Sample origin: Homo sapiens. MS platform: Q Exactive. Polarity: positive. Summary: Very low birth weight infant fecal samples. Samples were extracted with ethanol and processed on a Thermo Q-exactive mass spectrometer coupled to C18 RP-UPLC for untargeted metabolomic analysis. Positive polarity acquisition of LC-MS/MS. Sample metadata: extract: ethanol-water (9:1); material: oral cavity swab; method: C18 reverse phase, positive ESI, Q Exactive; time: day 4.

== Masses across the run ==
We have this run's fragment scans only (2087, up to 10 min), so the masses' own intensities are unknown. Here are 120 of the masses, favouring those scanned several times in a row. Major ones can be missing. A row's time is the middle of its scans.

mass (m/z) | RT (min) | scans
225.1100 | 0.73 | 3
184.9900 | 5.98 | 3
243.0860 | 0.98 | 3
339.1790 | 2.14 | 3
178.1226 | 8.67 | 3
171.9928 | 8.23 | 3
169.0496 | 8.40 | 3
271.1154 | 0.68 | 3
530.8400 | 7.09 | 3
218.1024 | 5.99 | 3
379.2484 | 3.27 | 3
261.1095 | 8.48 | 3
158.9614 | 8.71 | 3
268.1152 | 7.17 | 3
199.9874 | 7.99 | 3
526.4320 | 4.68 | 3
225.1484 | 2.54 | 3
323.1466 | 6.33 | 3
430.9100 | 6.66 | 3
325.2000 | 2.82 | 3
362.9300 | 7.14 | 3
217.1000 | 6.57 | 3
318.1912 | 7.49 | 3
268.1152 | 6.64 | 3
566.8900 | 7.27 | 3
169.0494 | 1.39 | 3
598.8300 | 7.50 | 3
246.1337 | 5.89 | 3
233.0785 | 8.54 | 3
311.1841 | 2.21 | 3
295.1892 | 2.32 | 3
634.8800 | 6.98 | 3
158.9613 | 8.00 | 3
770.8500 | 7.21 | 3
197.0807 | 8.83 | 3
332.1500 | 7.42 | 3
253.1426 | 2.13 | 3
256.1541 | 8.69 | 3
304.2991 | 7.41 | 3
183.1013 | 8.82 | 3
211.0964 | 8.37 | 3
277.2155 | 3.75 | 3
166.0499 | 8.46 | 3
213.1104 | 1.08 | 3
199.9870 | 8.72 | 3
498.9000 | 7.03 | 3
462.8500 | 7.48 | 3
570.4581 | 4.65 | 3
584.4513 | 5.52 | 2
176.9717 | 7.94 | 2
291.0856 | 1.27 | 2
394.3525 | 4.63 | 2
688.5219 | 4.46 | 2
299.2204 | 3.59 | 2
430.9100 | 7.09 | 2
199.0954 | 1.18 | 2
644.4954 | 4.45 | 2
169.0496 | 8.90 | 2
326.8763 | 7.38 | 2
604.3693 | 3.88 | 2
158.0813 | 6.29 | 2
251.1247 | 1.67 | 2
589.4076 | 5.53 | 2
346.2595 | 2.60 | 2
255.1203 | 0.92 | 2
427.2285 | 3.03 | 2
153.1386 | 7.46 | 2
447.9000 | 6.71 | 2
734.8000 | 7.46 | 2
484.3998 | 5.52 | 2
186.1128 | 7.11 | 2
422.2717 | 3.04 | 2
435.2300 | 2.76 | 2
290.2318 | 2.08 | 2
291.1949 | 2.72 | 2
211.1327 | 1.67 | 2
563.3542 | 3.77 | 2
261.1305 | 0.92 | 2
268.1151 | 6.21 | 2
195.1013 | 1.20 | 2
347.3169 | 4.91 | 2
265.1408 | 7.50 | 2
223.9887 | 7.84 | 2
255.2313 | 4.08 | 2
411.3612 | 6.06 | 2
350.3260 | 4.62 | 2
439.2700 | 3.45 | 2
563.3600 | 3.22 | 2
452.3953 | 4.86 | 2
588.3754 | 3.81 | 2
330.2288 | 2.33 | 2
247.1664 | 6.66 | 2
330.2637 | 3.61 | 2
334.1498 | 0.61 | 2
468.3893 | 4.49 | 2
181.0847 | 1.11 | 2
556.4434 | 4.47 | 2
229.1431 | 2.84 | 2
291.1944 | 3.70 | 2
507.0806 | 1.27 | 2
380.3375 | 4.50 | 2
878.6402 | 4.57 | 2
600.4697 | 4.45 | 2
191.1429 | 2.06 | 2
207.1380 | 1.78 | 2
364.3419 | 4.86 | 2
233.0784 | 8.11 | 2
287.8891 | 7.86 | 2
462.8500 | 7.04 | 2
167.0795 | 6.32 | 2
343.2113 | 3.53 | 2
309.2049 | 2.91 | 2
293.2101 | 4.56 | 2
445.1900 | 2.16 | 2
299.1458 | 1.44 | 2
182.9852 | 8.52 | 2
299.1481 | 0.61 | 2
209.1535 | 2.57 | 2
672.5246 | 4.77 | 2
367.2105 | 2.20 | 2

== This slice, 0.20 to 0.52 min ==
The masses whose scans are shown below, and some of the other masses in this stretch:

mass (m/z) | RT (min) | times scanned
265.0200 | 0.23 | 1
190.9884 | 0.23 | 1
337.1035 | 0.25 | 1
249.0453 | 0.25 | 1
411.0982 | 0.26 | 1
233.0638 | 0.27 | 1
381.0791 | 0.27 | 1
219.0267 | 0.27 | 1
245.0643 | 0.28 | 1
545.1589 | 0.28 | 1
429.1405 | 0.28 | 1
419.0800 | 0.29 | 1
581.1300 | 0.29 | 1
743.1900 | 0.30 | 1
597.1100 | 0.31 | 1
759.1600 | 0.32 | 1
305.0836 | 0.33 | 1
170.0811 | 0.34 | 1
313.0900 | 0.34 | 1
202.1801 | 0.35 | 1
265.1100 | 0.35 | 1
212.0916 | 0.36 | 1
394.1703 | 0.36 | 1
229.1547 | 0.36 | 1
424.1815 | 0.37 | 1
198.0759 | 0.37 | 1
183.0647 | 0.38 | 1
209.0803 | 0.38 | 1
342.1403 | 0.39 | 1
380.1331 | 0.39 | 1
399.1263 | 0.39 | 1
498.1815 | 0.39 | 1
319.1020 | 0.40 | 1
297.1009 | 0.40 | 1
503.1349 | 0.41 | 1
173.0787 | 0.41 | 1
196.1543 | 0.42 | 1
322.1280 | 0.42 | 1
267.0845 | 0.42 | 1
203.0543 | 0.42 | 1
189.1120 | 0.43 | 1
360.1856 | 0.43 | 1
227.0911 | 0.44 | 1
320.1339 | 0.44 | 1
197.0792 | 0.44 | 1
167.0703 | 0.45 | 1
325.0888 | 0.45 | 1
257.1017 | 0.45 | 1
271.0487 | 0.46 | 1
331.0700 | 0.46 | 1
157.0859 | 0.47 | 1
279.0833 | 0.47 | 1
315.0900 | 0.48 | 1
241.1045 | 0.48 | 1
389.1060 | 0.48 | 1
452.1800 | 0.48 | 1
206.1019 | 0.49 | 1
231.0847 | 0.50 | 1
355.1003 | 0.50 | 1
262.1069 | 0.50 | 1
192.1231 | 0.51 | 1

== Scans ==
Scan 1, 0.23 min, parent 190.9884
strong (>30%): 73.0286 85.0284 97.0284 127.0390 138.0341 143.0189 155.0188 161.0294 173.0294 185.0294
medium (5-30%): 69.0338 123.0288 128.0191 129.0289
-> Tentative composition C5H5Cl2N4+. Possibly formed in the source. Much of the strong signal is not assigned to this ion.

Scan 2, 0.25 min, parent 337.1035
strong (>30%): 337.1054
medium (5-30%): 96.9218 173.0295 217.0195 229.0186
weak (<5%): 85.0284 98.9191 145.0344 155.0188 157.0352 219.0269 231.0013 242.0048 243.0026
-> Tentative composition C18H18NaO5+. This ion alone may not settle the call.

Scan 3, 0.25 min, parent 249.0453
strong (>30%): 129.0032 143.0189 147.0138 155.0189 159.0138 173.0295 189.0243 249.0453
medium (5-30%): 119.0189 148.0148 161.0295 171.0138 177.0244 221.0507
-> Candidate ion formulas, none certain: C6H9N4O7+ 0.17. Mass differences fit CO to 221.0507, C2H4O2 to 189.0243.

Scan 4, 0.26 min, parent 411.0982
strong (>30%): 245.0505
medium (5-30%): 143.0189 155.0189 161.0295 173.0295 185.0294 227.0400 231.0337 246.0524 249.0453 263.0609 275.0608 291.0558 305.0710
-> Candidate ion formulas, none certain: C12H19N4O12+ 0.15.

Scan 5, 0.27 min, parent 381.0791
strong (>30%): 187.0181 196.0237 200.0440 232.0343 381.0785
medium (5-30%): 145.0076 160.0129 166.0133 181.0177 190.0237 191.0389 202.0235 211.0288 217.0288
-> Tentative composition C15H18NaO10+. A better scan would help confirm this.

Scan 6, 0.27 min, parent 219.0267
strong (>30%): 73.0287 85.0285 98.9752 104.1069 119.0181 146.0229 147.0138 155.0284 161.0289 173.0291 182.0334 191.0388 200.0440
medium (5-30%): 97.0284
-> Tentative composition C6H12KO6+. A better scan would help confirm this. Much of the strong signal is not assigned to this ion.

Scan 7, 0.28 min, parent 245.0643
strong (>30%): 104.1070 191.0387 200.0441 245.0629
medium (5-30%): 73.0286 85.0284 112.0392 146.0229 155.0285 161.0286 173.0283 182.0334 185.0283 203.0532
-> Mass differences fit C2H2O to 203.0532, CH3NO to 200.0441. Small ions: 112.0392 C5H6NO2+, 85.0284 C4H5O2+, 73.0286 C3H5O2+.

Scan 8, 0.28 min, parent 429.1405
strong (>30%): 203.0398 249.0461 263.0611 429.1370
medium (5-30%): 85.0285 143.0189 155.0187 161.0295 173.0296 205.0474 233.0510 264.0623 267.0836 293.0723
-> Candidate ion formulas, none certain: C20H21N4O7+ 0.12. Small ions: 85.0285 C4H5O2+.

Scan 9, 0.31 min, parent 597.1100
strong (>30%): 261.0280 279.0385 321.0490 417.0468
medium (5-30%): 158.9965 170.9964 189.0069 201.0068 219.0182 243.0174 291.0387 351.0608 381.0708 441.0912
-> Mass differences fit C6H12O6 to 417.0468.

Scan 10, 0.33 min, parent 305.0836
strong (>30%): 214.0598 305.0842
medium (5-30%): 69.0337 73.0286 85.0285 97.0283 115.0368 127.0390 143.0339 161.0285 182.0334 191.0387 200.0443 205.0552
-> Probably not a sample metabolite as such: calcium adduct ion, CaC10H21N2O4S+. Confidence 0.53.

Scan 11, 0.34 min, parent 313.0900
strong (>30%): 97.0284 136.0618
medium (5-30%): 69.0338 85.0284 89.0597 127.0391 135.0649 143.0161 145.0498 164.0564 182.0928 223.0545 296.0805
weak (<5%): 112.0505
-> Small ions: 89.0597 C4H9O2+, 85.0284 C4H5O2+.

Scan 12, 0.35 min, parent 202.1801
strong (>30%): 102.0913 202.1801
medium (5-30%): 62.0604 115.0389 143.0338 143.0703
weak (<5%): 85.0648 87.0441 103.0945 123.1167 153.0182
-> Likely 4-Hydroxy-1-(2-hydroxyethyl)-2,2,6,6-tetramethylpiperidine, CC1(C)CC(O)CC(C)(C)N1CCO (C11H23NO2, [M+H]+). Confidence 0.73. Likely class: Piperidines.
Structure candidates for C11H23NO2 [M+H]+, most likely first: 4-Hydroxy-1-(2-hydroxyethyl)-2,2,6,6-tetramethylpiperidine, CC1(C)CC(O)CC(C)(C)N1CCO: 0.73; 1-(2-hydroxyethyl)-2,2,5,6-tetramethylpiperidin-4-ol, CC1C(O)CC(C)(C)N(CCO)C1C: 0.04; 1-(2-hydroxyethyl)-2,2,5,5-tetramethylpiperidin-4-ol, CC1(C)CN(CCO)C(C)(C)CC1O: 0.04; not listed: 0.19
Assigned peaks: 62.0604 C2H8NO+; 85.0648 C5H9O+; 87.0441 C4H7O2+; 102.0913 C5H12NO+; 123.1167 C9H15+; 202.1801 C11H24NO2+ precursor

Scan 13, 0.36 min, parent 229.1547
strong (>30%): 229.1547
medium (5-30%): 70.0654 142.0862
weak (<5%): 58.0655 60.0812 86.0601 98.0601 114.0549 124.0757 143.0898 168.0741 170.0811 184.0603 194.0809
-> Likely Tmap, CC(C(=O)N1CCCC1C(=O)[O-])[N+](C)(C)C (C11H21N2O3, [M]+). Confidence 0.78.
Structure candidates for C11H20N2O3 [M]+, most likely first: Tmap, CC(C(=O)N1CCCC1C(=O)[O-])[N+](C)(C)C: 0.78; not listed: 0.22
Assigned peaks: 58.0655 C3H8N+; 60.0812 C3H10N+ protonated trimethylamine; 70.0654 C4H8N+ pyrrolinium (proline/pyrrolidine immonium); 86.0601 C4H8NO+; 98.0601 C5H8NO+; 114.0549 C5H8NO2+; 124.0757 C7H10NO+; 142.0862 C7H12NO2+ (C4H9NO lost); 170.0811 C8H12NO3+ (C3H9N lost); 229.1547 C11H21N2O3+ precursor

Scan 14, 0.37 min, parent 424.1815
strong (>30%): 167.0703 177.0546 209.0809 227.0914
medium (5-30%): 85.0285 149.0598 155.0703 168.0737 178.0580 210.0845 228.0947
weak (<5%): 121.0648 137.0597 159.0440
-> C17H30NO11+; most likely C17H26O11 as [M+NH4]+. No structure assigned. Confidence 0.99.
Structure candidates for C17H26O11 [M+NH4]+, most likely first: COc1cc(C(O)C(O)CO)cc(OC)c1OC1OC(CO)C(O)C(O)C1O: 0.15; COc1cc(C(O)C(CO)OC2OC(CO)C(O)C(O)C2O)cc(OC)c1O: 0.13; COc1cc(C(OC2OC(CO)C(O)C(O)C2O)C(O)CO)cc(OC)c1O: 0.12; COc1cc(C(O)C(O)COC2OC(CO)C(O)C(O)C2O)cc(OC)c1O: 0.03; not listed: 0.57
Assigned peaks: 85.0285 C4H5O2+; 121.0648 C8H9O+; 137.0597 C8H9O2+; 149.0598 C9H9O2+; 155.0703 C8H11O3+; 159.0440 C10H7O2+; 167.0703 C9H11O3+; 177.0546 C10H9O3+; 209.0809 C11H13O4+; 227.0914 C11H15O5+

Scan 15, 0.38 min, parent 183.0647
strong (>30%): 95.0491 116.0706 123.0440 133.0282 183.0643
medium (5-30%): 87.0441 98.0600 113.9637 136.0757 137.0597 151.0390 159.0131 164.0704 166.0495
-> Composition C9H11O4+; not identified further. A better scan would help confirm this. Confidence 0.96.
Structure candidates for C9H10O4 [M+H]+, most likely first: Syringaldehyde, COc1cc(C=O)cc(OC)c1O: 0.31; not listed: 0.69
Assigned peaks: 87.0441 C4H7O2+ (C5H4O2 lost); 95.0491 C6H7O+ (C3H4O3 lost); 123.0440 C7H7O2+ (C2H4O2 lost); 133.0282 C8H5O2+; 137.0597 C8H9O2+ (CH2O2 lost); 151.0390 C8H7O3+ (CH4O lost); 183.0643 C9H11O4+ precursor

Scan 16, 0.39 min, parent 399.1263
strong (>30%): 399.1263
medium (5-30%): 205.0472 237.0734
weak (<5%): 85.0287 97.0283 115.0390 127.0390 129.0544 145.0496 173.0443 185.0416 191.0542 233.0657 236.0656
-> C16H24NaO10+; most likely C16H24O10 as [M+Na]+. No structure assigned. Confidence 0.80.
Assigned peaks: 85.0287 C4H5O2+; 97.0283 C5H5O2+; 115.0390 C5H7O3+; 127.0390 C6H7O3+; 129.0544 C6H9O3+; 145.0496 C6H9O4+; 173.0443 C7H9O5+; 185.0416 C6H10NaO5+; 191.0542 C7H11O6+; 205.0472 C9H10NaO4+; 233.0657 C9H13O7+; 236.0656 C10H13NaO5+•; 237.0734 C10H14NaO5+; 399.1263 C16H24NaO10+ precursor

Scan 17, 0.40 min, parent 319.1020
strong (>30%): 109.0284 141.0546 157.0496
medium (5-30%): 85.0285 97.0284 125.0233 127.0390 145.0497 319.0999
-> Tentative composition C11H20NaO9+. A better scan would help confirm this. Confidence 0.70.
Assigned peaks: 85.0285 C4H5O2+; 97.0284 C5H5O2+; 109.0284 C6H5O2+; 125.0233 C6H5O3+; 127.0390 C6H7O3+; 141.0546 C7H9O3+; 145.0497 C6H9O4+; 157.0496 C7H9O4+; 319.0999 C11H20NaO9+ precursor

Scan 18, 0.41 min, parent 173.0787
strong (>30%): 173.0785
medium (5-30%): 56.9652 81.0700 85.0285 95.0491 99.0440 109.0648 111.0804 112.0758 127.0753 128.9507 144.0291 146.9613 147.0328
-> Tentative composition C6H14NaO4+. A better scan would help confirm this.

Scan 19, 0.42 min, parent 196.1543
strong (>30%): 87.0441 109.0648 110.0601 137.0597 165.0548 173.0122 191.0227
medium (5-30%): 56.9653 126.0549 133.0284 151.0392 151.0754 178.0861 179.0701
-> Composition C8H22NO4+; not identified further. A better scan would help confirm this. Much of the strong signal is not assigned to this ion.

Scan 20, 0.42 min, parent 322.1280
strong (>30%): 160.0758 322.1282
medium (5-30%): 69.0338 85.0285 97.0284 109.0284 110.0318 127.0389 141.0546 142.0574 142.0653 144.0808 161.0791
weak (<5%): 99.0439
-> C16H20NO6+; most likely C16H19NO6 as [M+H]+. No structure assigned. Confidence 0.85.
Assigned peaks: 69.0338 C4H5O+; 85.0285 C4H5O2+; 97.0284 C5H5O2+; 99.0439 C5H7O2+; 109.0284 C6H5O2+; 127.0389 C6H7O3+; 141.0546 C7H9O3+; 142.0653 C10H8N+; 144.0808 C10H10N+; 160.0758 C10H10NO+; 322.1282 C16H20NO6+ precursor

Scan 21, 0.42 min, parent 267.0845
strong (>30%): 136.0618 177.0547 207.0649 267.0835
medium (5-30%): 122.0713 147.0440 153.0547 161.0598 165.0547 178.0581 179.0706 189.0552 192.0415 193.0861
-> Mass differences fit C2H4O2 to 207.0649.

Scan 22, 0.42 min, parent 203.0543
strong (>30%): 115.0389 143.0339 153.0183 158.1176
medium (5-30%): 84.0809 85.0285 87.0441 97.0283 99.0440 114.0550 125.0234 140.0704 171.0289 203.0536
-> Mass differences fit CH4O to 171.0289, C2H4O2 to 143.0339. Small ions: 115.0389 C5H7O3+, 87.0441 C4H7O2+, 85.0285 C4H5O2+.

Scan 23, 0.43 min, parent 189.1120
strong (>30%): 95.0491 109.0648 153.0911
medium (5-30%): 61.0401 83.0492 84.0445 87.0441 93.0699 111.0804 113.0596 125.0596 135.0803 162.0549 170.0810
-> C9H17O4+; most likely C9H16O4 as [M+H]+. No structure assigned. Confidence 0.80.
Assigned peaks: 83.0492 C5H7O+; 87.0441 C4H7O2+; 93.0699 C7H9+; 95.0491 C6H7O+; 109.0648 C7H9O+; 111.0804 C7H11O+ (C2H6O3 lost); 113.0596 C6H9O2+ (C3H8O2 lost); 125.0596 C7H9O2+; 153.0911 C9H13O2+ (2 H2O lost)

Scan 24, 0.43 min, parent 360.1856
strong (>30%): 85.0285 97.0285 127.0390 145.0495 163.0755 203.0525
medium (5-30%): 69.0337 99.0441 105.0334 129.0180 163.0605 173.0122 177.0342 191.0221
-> C13H30NO10+; most likely C13H26O10 as [M+NH4]+. No structure assigned. A better scan would help confirm this. Confidence 0.72.
Assigned peaks: 69.0337 C4H5O+; 85.0285 C4H5O2+; 97.0285 C5H5O2+; 99.0441 C5H7O2+; 105.0334 C7H5O+; 127.0390 C6H7O3+; 129.0180 C5H5O4+; 145.0495 C6H9O4+; 163.0605 C6H11O5+; 163.0755 C10H11O2+

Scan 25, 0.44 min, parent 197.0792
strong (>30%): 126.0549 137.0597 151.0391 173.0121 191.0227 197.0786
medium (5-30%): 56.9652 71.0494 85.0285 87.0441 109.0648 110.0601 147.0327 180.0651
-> Small ions: 87.0441 C4H7O2+, 85.0285 C4H5O2+.

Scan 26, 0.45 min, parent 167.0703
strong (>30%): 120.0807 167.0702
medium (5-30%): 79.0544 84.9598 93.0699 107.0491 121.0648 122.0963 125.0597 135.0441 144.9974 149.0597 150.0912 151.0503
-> Mass differences fit H2O to 149.0597, CH4O to 135.0441, CH2O2 to 121.0648, C2H4O2 to 107.0491. Small ions: 93.0699 C7H9+, 79.0544 C6H7+.

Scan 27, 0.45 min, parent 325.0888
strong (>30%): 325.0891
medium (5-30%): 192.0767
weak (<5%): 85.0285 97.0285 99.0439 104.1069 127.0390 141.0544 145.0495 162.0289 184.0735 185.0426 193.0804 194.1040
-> Tentative composition C13H18NaO8+. Confidence 0.70.
Assigned peaks: 85.0285 C4H5O2+; 97.0285 C5H5O2+; 99.0439 C5H7O2+; 127.0390 C6H7O3+; 141.0544 C7H9O3+; 145.0495 C6H9O4+; 185.0426 C6H10NaO5+; 325.0891 C13H18NaO8+ precursor

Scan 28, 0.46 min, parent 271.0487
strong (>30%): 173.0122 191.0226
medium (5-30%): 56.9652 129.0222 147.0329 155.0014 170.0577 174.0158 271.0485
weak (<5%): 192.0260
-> Reads as metal adduct ion. Confidence 0.67.

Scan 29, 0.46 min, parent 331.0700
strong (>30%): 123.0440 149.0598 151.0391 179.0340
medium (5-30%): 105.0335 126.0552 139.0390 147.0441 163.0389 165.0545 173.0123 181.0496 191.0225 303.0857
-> Probably not a sample metabolite as such: calcium adduct ion, CaC12H19O8+. Confidence 0.51.

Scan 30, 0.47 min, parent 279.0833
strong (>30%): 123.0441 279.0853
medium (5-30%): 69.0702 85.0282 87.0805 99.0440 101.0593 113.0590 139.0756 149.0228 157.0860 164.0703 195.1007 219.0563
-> Tentative composition C12H16NaO6+. A better scan would help confirm this. Confidence 0.84.
Structure candidates for C12H16O6 [M+Na]+, most likely first: phenylglucoside, OCC1OC(Oc2ccccc2)C(O)C(O)C1O: 0.18; 2-(hydroxymethyl)-5-(4-methoxyphenoxy)oxolane-3,4-diol, COc1ccc(OC2OC(CO)C(O)C2O)cc1: 0.04; 2-(hydroxymethyl)-5-(2-methoxyphenoxy)oxolane-3,4-diol, COc1ccccc1OC1OC(CO)C(O)C1O: 0.03; not listed: 0.75
Assigned peaks: 69.0702 C5H9+; 85.0282 C4H5O2+; 87.0805 C5H11O+; 99.0440 C5H7O2+; 101.0593 C5H9O2+; 113.0590 C6H9O2+; 123.0441 C7H7O2+; 139.0756 C8H11O2+; 149.0228 C8H5O3+; 157.0860 C8H13O3+; 195.1007 C11H15O3+ (CHNaO3 lost); 279.0853 C12H16NaO6+ precursor

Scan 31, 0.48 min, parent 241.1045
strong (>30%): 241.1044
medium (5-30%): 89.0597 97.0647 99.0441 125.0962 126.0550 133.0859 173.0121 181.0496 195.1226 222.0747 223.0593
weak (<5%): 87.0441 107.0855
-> Tentative composition C10H18NaO5+. This ion alone may not settle the call.

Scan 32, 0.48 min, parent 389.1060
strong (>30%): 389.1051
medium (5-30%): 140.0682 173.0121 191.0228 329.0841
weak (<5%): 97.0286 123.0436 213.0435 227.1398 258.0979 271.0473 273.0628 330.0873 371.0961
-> Tentative composition C14H22NaO11+. This ion alone may not settle the call.

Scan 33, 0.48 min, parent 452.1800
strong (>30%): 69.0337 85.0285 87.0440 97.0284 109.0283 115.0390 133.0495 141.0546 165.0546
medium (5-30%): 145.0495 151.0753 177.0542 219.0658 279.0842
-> Candidate ion formulas, none certain: C24H26N3O6+ 0.12. Small ions: 115.0390 C5H7O3+, 87.0440 C4H7O2+, 85.0285 C4H5O2+.

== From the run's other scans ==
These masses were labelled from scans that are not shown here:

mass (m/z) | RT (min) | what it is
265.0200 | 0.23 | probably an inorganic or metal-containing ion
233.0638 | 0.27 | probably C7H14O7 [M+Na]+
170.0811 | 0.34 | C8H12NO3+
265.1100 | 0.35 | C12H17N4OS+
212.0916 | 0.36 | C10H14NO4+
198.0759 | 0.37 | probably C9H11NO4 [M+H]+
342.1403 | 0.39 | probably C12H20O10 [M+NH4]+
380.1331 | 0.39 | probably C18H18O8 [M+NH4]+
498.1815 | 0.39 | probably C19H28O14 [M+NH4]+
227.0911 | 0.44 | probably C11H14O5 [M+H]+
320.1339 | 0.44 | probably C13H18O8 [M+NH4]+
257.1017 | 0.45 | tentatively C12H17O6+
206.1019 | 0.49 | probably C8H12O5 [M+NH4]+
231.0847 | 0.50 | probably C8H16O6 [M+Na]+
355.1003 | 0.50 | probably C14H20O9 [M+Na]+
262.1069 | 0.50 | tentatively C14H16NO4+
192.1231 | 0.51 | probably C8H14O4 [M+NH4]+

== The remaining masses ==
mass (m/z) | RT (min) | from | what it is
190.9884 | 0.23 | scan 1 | tentatively C5H5Cl2N4+ (the spectrum may be mixed)
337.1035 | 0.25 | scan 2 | tentatively C18H18NaO5+
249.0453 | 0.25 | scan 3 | not assigned
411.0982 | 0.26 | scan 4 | not assigned
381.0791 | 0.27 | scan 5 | tentatively C15H18NaO10+
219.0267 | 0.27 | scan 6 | tentatively C6H12KO6+ (the spectrum may be mixed)
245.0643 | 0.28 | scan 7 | not assigned
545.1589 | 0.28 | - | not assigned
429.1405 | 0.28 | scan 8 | not assigned
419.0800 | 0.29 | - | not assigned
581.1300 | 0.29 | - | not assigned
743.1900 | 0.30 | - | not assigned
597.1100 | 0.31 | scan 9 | not assigned
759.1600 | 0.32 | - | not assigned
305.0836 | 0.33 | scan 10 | probably a calcium adduct ion
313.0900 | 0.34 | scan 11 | not assigned
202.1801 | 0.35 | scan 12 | likely 4-Hydroxy-1-(2-hydroxyethyl)-2,2,6,6-tetramethylpiperidine, C11H23NO2 [M+H]+, usually a lab contaminant
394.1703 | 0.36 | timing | probably [M+NH4]+ of the molecule that gives 399.1263 (C16H24O10)
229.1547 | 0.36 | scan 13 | likely Tmap, C11H21N2O3 [M]+
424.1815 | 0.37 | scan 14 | probably C17H26O11 [M+NH4]+
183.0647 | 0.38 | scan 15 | probably C9H11O4+
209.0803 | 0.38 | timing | probably [M+H-H2O]+ of the molecule that gives 227.0911 (C11H14O5)
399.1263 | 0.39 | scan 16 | probably C16H24O10 [M+Na]+
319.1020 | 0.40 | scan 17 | tentatively C11H20NaO9+
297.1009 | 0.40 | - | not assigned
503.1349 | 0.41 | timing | probably [M+Na]+ of the molecule that gives 498.1815 (C19H28O14)
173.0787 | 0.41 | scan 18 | tentatively C6H14NaO4+
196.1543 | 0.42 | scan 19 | probably C8H22NO4+ (the spectrum may be mixed)
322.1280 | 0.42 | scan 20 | probably C16H19NO6 [M+H]+
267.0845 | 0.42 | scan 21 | not assigned
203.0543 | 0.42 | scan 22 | not assigned
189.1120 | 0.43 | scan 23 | probably C9H16O4 [M+H]+
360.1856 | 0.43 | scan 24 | probably C13H26O10 [M+NH4]+
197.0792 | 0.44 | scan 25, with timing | probably [M+Na]+ of the molecule that gives 192.1231 (C8H14O4)
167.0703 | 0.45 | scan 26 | not assigned
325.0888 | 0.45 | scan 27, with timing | probably [M+Na]+ of the molecule that gives 320.1339 (C13H18O8)
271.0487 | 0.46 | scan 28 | probably a metal adduct ion
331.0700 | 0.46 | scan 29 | probably a calcium adduct ion
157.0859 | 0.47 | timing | probably [M+H-H2O]+ of the molecule that gives 192.1231 (C8H14O4)
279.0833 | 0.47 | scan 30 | tentatively C12H16NaO6+
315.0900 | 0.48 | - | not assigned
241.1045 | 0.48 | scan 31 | tentatively C10H18NaO5+
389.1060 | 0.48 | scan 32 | tentatively C14H22NaO11+
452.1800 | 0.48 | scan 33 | not assigned

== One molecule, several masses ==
- At 0.39 min, 2 masses probably come from one molecule, C16H24O10: 399.1263 [M+Na]+ and 394.1703 [M+NH4]+.
- At 0.39 min, 2 masses probably come from one molecule, C19H28O14: 498.1815 [M+NH4]+ and 503.1349 [M+Na]+.
- At 0.44 min, 2 masses probably come from one molecule, C11H14O5: 227.0911 [M+H]+ and 209.0803 [M+H-H2O]+.
- At 0.44 min, 2 masses probably come from one molecule, C13H18O8: 320.1339 [M+NH4]+ and 325.0888 [M+Na]+.
- At 0.51 min, 3 masses probably come from one molecule, C8H14O4: 192.1231 [M+NH4]+, 197.0792 [M+Na]+ and 157.0859 [M+H-H2O]+.